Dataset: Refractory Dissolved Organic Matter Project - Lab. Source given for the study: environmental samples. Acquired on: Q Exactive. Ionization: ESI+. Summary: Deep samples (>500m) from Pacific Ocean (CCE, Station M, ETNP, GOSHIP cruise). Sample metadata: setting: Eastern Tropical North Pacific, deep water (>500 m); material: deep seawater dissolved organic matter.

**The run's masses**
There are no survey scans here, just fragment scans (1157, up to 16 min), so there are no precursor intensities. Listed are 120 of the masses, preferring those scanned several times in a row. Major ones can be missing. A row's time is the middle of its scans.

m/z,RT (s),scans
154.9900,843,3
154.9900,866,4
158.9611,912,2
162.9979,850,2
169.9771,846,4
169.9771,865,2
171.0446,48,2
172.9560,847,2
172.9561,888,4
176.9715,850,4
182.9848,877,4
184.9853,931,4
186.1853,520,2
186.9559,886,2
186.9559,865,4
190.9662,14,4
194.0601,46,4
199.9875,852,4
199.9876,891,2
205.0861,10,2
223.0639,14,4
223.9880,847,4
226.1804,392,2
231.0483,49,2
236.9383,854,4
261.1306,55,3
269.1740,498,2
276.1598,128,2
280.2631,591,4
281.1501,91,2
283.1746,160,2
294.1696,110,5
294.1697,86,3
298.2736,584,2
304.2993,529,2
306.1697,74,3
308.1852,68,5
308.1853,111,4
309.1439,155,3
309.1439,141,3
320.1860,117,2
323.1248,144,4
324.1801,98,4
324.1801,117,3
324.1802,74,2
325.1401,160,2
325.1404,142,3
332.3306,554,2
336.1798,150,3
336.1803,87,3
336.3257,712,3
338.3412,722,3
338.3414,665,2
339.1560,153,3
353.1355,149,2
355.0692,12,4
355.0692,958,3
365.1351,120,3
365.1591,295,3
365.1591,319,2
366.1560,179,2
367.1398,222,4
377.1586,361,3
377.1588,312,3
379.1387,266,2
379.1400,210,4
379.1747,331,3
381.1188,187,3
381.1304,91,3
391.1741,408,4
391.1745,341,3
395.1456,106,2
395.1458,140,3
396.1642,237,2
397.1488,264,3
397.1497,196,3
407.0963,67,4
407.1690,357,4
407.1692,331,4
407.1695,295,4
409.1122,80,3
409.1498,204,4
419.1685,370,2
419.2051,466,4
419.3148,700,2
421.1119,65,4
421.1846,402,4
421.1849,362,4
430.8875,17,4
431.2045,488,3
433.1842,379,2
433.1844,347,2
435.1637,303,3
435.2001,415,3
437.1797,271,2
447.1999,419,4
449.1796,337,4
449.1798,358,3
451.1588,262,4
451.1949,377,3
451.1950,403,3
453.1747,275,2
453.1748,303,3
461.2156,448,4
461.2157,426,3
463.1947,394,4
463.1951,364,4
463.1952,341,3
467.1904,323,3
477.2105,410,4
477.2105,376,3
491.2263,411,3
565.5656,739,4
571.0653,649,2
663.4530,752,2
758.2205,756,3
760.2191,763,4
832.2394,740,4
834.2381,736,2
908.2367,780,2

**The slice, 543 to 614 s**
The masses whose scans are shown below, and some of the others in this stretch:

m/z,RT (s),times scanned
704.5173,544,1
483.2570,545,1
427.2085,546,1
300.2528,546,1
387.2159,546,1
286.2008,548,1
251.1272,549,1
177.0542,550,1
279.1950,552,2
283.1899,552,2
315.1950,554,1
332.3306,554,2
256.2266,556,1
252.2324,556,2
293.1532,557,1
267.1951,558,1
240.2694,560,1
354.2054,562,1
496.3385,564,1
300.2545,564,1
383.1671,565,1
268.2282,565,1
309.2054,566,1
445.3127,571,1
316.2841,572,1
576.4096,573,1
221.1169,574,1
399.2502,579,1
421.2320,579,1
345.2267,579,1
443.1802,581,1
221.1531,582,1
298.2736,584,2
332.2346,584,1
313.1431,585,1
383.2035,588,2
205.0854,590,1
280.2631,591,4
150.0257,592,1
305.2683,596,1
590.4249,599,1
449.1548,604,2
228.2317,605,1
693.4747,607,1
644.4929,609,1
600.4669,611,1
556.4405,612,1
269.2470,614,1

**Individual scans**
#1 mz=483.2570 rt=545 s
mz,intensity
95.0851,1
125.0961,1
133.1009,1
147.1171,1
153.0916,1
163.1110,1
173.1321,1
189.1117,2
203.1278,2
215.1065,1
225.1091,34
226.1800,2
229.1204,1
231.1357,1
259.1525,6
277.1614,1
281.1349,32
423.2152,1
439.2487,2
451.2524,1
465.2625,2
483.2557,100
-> Ion C23H40NaO9+, likely [M+Na]+ of C23H40O9; structure open. Estimated probability 0.95.
Annotated peaks:
m/z 483.2557 C23H40NaO9+ (precursor)
m/z 281.1349 C13H22NaO5+
m/z 259.1525 C13H23O5+
m/z 225.1091 C10H18NaO4+
m/z 203.1278 C10H19O4+
m/z 189.1117 C9H17O4+
m/z 95.0851 C7H11+

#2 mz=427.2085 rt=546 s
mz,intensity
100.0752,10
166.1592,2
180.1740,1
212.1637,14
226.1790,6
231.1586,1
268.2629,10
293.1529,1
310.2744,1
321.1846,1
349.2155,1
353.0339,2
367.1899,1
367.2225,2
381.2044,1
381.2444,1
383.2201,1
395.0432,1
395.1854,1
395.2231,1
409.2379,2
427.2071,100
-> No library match. Formula: undetermined. Low-mass fragments fit 100.0752 C5H10NO+.

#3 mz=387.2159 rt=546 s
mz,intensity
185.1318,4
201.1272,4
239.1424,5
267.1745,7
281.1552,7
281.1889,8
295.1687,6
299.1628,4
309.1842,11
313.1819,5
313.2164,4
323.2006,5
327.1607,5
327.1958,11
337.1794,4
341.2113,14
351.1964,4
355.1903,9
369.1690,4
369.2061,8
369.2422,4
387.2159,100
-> Ion formula C23H31O5+; adduct and structure open. Estimated probability 1.00.
Annotated peaks:
m/z 387.2159 C23H31O5+ (precursor)
m/z 369.2061 C23H29O4+
m/z 355.1903 C22H27O4+
m/z 341.2113 C22H29O3+
m/z 337.1794 C22H25O3+
m/z 323.2006 C22H27O2+
m/z 309.1842 C21H25O2+
m/z 299.1628 C19H23O3+
m/z 295.1687 C20H23O2+
m/z 281.1889 C20H25O+
m/z 239.1424 C17H19O+
m/z 201.1272 C14H17O+
m/z 185.1318 C14H17+

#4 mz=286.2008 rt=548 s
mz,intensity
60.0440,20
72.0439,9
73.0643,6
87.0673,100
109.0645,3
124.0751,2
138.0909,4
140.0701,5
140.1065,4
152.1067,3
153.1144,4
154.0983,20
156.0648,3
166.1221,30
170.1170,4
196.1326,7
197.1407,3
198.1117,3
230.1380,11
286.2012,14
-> Ion formula C15H28NO4+; adduct and structure open. Estimated probability 0.98.
Annotated peaks:
m/z 286.2012 C15H28NO4+ (precursor)
m/z 230.1380 C11H20NO4+
m/z 196.1326 C11H18NO2+
m/z 170.1170 C9H16NO2+
m/z 166.1221 C10H16NO+
m/z 140.1065 C8H14NO+
m/z 140.0701 C7H10NO2+
m/z 73.0643 C4H9O+
m/z 72.0439 C3H6NO+
m/z 60.0440 C2H6NO+

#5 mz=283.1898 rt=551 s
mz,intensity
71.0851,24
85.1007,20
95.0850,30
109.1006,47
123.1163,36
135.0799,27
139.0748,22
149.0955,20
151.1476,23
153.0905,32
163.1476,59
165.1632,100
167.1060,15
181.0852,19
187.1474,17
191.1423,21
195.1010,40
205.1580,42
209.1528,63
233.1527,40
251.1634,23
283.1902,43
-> Ion C16H27O4+, likely [M+H]+ of C16H26O4; structure open. Estimated probability 0.86.
Annotated peaks:
m/z 283.1902 C16H27O4+ (precursor)
m/z 251.1634 C15H23O3+
m/z 233.1527 C15H21O2+
m/z 209.1528 C13H21O2+
m/z 205.1580 C14H21O+
m/z 195.1010 C11H15O3+
m/z 191.1423 C13H19O+
m/z 187.1474 C14H19+
m/z 181.0852 C10H13O3+
m/z 167.1060 C10H15O2+
m/z 165.1632 C12H21+
m/z 163.1476 C12H19+
m/z 153.0905 C9H13O2+
m/z 151.1476 C11H19+
m/z 149.0955 C10H13O+
m/z 139.0748 C8H11O2+
m/z 135.0799 C9H11O+
m/z 123.1163 C9H15+
m/z 109.1006 C8H13+
m/z 95.0850 C7H11+
m/z 85.1007 C6H13+
m/z 71.0851 C5H11+

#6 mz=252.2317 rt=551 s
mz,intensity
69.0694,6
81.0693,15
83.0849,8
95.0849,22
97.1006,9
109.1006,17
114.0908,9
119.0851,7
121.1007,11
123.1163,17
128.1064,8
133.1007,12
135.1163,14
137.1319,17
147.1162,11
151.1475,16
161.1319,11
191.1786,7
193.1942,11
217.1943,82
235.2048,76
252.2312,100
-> Ion C16H30NO+, likely [M+H]+ of C16H29NO; structure open. Estimated probability 0.85. Class: Fatty Acyls.
Annotated peaks:
m/z 252.2312 C16H30NO+ (precursor)
m/z 235.2048 C16H27O+
m/z 217.1943 C16H25+
m/z 193.1942 C14H25+
m/z 191.1786 C14H23+
m/z 151.1475 C11H19+
m/z 137.1319 C10H17+
m/z 135.1163 C10H15+
m/z 133.1007 C10H13+
m/z 128.1064 C7H14NO+
m/z 123.1163 C9H15+
m/z 121.1007 C9H13+
m/z 119.0851 C9H11+
m/z 114.0908 C6H12NO+
m/z 109.1006 C8H13+
m/z 97.1006 C7H13+
m/z 95.0849 C7H11+
m/z 83.0849 C6H11+
m/z 81.0693 C6H9+
m/z 69.0694 C5H9+

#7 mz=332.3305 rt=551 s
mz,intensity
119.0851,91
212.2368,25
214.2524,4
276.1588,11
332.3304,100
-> Ion formula C23H42N+; adduct and structure open. Estimated probability 1.00. Class: Benzene and substituted derivatives.
Annotated peaks:
m/z 332.3304 C23H42N+ (precursor)
m/z 214.2524 C14H32N+
m/z 212.2368 C14H30N+
m/z 119.0851 C9H11+

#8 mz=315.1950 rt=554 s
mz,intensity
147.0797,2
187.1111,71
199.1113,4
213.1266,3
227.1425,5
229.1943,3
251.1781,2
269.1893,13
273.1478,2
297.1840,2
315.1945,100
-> Putatively 1,4a-dimethyl-9-oxo-7-propan-2-yl-3,4,10,10a-tetrahydro-2H-phenanthrene-1-carboxylic acid (C20H26O3, [M+H]+): CC(C)c1ccc2c(c1)C(=O)CC1C(C)(C(=O)O)CCCC21C.
Annotated peaks:
m/z 315.1945 C20H27O3+ (precursor)
m/z 273.1478 C17H21O3+
m/z 269.1893 C19H25O+
m/z 251.1781 C19H23+
m/z 227.1425 C16H19O+
m/z 213.1266 C15H17O+
m/z 199.1113 C14H15O+
m/z 187.1111 C13H15O+
m/z 147.0797 C10H11O+

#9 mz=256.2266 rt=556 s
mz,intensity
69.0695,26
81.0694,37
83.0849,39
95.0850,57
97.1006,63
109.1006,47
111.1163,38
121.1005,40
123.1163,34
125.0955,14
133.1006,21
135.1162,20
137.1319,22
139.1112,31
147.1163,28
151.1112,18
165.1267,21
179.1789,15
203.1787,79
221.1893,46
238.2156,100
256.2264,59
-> Ion formula C15H30NO2+; adduct and structure open. Estimated probability 0.99.
Annotated peaks:
m/z 256.2264 C15H30NO2+ (precursor)
m/z 238.2156 C15H28NO+
m/z 221.1893 C15H25O+
m/z 203.1787 C15H23+
m/z 179.1789 C13H23+
m/z 139.1112 C9H15O+
m/z 137.1319 C10H17+
m/z 135.1162 C10H15+
m/z 133.1006 C10H13+
m/z 125.0955 C8H13O+
m/z 123.1163 C9H15+
m/z 121.1005 C9H13+
m/z 111.1163 C8H15+
m/z 109.1006 C8H13+
m/z 97.1006 C7H13+
m/z 95.0850 C7H11+
m/z 83.0849 C6H11+
m/z 81.0694 C6H9+
m/z 69.0695 C5H9+

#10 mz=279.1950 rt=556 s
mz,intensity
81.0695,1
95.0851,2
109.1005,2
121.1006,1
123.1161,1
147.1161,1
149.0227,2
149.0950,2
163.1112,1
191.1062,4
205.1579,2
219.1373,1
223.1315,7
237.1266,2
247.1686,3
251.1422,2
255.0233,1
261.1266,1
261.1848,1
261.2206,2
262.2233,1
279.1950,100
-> Ion formula C17H27O3+; adduct and structure open. Estimated probability 0.98.
Annotated peaks:
m/z 279.1950 C17H27O3+ (precursor)
m/z 261.1848 C17H25O2+
m/z 247.1686 C16H23O2+
m/z 223.1315 C13H19O3+
m/z 219.1373 C14H19O2+
m/z 205.1579 C14H21O+
m/z 191.1062 C12H15O2+
m/z 163.1112 C11H15O+
m/z 149.0950 C10H13O+
m/z 147.1161 C11H15+
m/z 123.1161 C9H15+
m/z 121.1006 C9H13+
m/z 109.1005 C8H13+
m/z 95.0851 C7H11+
m/z 81.0695 C6H9+

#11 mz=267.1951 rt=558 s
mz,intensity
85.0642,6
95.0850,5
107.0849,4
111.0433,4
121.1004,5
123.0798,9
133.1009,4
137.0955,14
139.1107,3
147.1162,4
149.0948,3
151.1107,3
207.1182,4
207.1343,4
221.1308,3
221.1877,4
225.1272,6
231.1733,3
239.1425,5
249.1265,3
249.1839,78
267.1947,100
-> Ion formula C16H27O3+; adduct and structure open. Estimated probability 1.00.
Annotated peaks:
m/z 267.1947 C16H27O3+ (precursor)
m/z 249.1839 C16H25O2+
m/z 147.1162 C11H15+
m/z 137.0955 C9H13O+
m/z 133.1009 C10H13+
m/z 123.0798 C8H11O+
m/z 121.1004 C9H13+
m/z 111.0433 C6H7O2+
m/z 107.0849 C8H11+
m/z 95.0850 C7H11+
m/z 85.0642 C5H9O+

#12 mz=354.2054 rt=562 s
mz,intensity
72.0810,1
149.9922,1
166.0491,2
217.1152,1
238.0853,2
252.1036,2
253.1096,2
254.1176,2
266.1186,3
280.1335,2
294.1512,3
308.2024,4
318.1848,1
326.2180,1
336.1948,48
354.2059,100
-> Ion formula C22H28NO3+; adduct and structure open. Estimated probability 1.00.
Annotated peaks:
m/z 354.2059 C22H28NO3+ (precursor)
m/z 336.1948 C22H26NO2+
m/z 254.1176 C16H16NO2+
m/z 166.0491 C8H8NO3+

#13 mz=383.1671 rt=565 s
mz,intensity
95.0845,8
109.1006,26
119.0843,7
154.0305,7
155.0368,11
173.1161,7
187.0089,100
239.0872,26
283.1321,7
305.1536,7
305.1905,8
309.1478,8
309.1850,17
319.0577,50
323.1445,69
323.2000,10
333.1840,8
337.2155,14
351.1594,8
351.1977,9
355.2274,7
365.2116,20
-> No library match. Formula: undetermined. Mass differences fit C2H4O2 to 323.1445. Low-mass fragments fit 109.1006 C8H13+, 95.0845 C7H11+.

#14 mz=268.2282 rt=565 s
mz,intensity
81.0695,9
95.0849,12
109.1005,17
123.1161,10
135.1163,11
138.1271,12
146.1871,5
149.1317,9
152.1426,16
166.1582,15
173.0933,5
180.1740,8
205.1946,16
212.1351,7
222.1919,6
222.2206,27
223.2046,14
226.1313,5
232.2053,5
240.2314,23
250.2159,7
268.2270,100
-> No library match. Formula: undetermined. Low-mass fragments fit 166.1582 C11H20N+, 152.1426 C10H18N+, 149.1317 C11H17+, 138.1271 C9H16N+, 135.1163 C10H15+, 123.1161 C9H15+, 109.1005 C8H13+, 95.0849 C7H11+, 81.0695 C6H9+.

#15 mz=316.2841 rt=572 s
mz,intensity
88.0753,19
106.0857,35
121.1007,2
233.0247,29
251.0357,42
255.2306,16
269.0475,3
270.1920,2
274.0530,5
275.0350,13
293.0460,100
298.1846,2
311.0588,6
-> Ion formula C18H38NO3+; adduct and structure open.

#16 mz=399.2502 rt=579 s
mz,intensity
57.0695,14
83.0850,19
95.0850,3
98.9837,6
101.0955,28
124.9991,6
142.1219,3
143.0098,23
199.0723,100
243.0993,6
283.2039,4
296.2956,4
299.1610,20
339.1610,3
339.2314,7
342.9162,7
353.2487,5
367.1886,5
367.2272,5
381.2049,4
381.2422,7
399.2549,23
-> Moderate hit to Tri(butoxyethyl)phosphate, CCCCOCCOP(=O)(OCCOCCCC)OCCOCCCC; C18H39O7P as [M+H]+. The formula is firmer than the structure.
Annotated peaks:
m/z 299.1610 C12H28O6P+
m/z 243.0993 C8H20O6P+
m/z 199.0723 C6H16O5P+
m/z 143.0098 C2H8O5P+
m/z 124.9991 C2H6O4P+
m/z 101.0955 C6H13O+
m/z 98.9837 H4O4P+
m/z 83.0850 C6H11+
m/z 57.0695 C4H9+

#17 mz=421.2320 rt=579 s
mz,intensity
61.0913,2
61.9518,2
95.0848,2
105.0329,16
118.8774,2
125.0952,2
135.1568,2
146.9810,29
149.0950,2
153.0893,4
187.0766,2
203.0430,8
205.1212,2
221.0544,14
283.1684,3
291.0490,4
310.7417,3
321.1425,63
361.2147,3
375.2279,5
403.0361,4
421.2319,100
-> Appears at about the same time as scan 16, and the two masses fit one molecule, C18H39O7P, as [M+H]+ there and [M+Na]+ here. Tentatively Tri(butoxyethyl)phosphate, CCCCOCCOP(=O)(OCCOCCCC)OCCOCCCC (C18H39O7P, [M+Na]+). Estimated probability 0.58.
Annotated peaks:
m/z 421.2319 C18H39NaO7P+ (precursor)
m/z 321.1425 C12H27NaO6P+
m/z 221.0544 C6H15NaO5P+
m/z 203.0430 C6H13NaO4P+
m/z 146.9810 C2H5NaO4P+
m/z 105.0329 C7H5O+
Ranked candidates for C18H39O7P [M+Na]+:
Tri(butoxyethyl)phosphate, CCCCOCCOP(=O)(OCCOCCCC)OCCOCCCC 0.66
not listed 0.34

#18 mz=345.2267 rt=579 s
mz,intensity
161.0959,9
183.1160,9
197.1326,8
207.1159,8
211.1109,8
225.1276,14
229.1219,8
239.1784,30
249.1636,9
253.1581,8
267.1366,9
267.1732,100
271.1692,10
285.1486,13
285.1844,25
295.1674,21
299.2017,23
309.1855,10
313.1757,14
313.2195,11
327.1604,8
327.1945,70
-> Probably not a sample metabolite as such: calcium adduct ion, CaC13H36N3O3Na+. Estimated probability 0.51.

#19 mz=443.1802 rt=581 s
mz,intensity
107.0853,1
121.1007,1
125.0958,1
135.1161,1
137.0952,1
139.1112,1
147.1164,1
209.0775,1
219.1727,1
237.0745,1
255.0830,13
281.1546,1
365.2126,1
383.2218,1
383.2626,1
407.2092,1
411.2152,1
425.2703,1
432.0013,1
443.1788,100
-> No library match. Formula: undetermined. Low-mass fragments fit 139.1112 C9H15O+, 135.1161 C10H15+, 125.0958 C8H13O+, 121.1007 C9H13+, 107.0853 C8H11+.

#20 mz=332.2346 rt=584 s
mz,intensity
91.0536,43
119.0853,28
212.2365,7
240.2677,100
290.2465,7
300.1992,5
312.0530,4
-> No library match. Formula: undetermined. Low-mass fragments fit 119.0853 C9H11+, 91.0536 C7H7+. Commonly read as 91.0536 (benzyl or tropylium), though other structures fit.

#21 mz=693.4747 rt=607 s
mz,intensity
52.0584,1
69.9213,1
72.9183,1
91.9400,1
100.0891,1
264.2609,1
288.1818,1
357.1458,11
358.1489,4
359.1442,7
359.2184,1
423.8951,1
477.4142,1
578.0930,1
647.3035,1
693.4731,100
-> Tentative composition C34H70NaO12+. This ion alone may not settle the call.

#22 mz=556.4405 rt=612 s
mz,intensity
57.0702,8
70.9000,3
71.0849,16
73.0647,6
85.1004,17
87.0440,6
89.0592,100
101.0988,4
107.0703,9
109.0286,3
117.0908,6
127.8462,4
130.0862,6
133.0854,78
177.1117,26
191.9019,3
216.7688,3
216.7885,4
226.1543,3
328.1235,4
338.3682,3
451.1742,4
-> Likely Octaethylene glycol monododecyl ether, CCCCCCCCCCCCOCCOCCOCCOCCOCCOCCOCCOCCO or a close isomer (C28H58O9, [M+NH4]+). Estimated probability 0.73. Class: Organooxygen compounds.
Annotated peaks:
m/z 177.1117 C8H17O4+
m/z 133.0854 C6H13O3+
m/z 117.0908 C6H13O2+
m/z 107.0703 C4H11O3+
m/z 89.0592 C4H9O2+
m/z 87.0440 C4H7O2+
m/z 85.1004 C6H13+
m/z 73.0647 C4H9O+
m/z 71.0849 C5H11+
m/z 57.0702 C4H9+

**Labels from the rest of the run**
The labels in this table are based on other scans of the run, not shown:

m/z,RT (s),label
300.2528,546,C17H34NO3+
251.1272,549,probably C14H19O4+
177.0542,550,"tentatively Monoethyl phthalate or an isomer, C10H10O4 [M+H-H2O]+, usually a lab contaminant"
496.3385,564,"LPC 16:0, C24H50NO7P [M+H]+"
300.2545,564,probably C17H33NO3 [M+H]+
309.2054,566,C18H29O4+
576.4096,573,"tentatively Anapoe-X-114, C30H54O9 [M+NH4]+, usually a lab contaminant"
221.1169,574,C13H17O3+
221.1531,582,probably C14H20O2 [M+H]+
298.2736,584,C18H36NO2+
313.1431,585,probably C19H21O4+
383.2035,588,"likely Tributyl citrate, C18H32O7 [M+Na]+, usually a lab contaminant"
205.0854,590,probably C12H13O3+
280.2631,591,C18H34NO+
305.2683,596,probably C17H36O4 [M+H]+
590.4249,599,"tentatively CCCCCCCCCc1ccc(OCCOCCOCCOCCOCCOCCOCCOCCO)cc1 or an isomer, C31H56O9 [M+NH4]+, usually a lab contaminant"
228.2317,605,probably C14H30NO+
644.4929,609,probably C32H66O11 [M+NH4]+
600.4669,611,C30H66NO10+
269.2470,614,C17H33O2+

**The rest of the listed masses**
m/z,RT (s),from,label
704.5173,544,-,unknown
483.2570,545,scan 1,probably C23H40O9 [M+Na]+
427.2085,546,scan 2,unknown
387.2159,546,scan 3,C23H31O5+
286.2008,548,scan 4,C15H28NO4+
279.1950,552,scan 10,C17H27O3+
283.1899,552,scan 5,probably C16H26O4 [M+H]+
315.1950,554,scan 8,"putatively 1,4a-dimethyl-9-oxo-7-propan-2-yl-3,4,10,10a-tetrahydro-2H-phenanthrene-1-carboxylic acid, C20H26O3 [M+H]+"
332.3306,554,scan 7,C23H42N+
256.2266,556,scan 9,C15H30NO2+
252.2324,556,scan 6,probably C16H29NO [M+H]+
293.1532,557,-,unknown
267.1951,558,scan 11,C16H27O3+
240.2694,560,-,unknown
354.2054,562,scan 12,C22H28NO3+
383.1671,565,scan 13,unknown
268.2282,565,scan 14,unknown
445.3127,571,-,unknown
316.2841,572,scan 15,probably C18H38NO3+
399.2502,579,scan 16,"tentatively Tri(butoxyethyl)phosphate or an isomer, C18H39O7P [M+H]+, usually a lab contaminant"
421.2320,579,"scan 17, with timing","probably [M+Na]+ of the molecule that gives 399.2502 (tentatively Tri(butoxyethyl)phosphate or an isomer), usually a lab contaminant"
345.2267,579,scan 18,probably a calcium adduct ion
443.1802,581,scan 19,unknown
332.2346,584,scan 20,unknown
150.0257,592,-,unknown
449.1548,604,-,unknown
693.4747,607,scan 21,tentatively C34H70NaO12+
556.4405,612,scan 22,"likely Octaethylene glycol monododecyl ether or an isomer, C28H58O9 [M+NH4]+, usually a lab contaminant"

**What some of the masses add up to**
- At 579 s, 2 masses probably come from one molecule, tentatively Tri(butoxyethyl)phosphate or an isomer (C18H39O7P), usually a lab contaminant: 399.2502 [M+H]+ and 421.2320 [M+Na]+.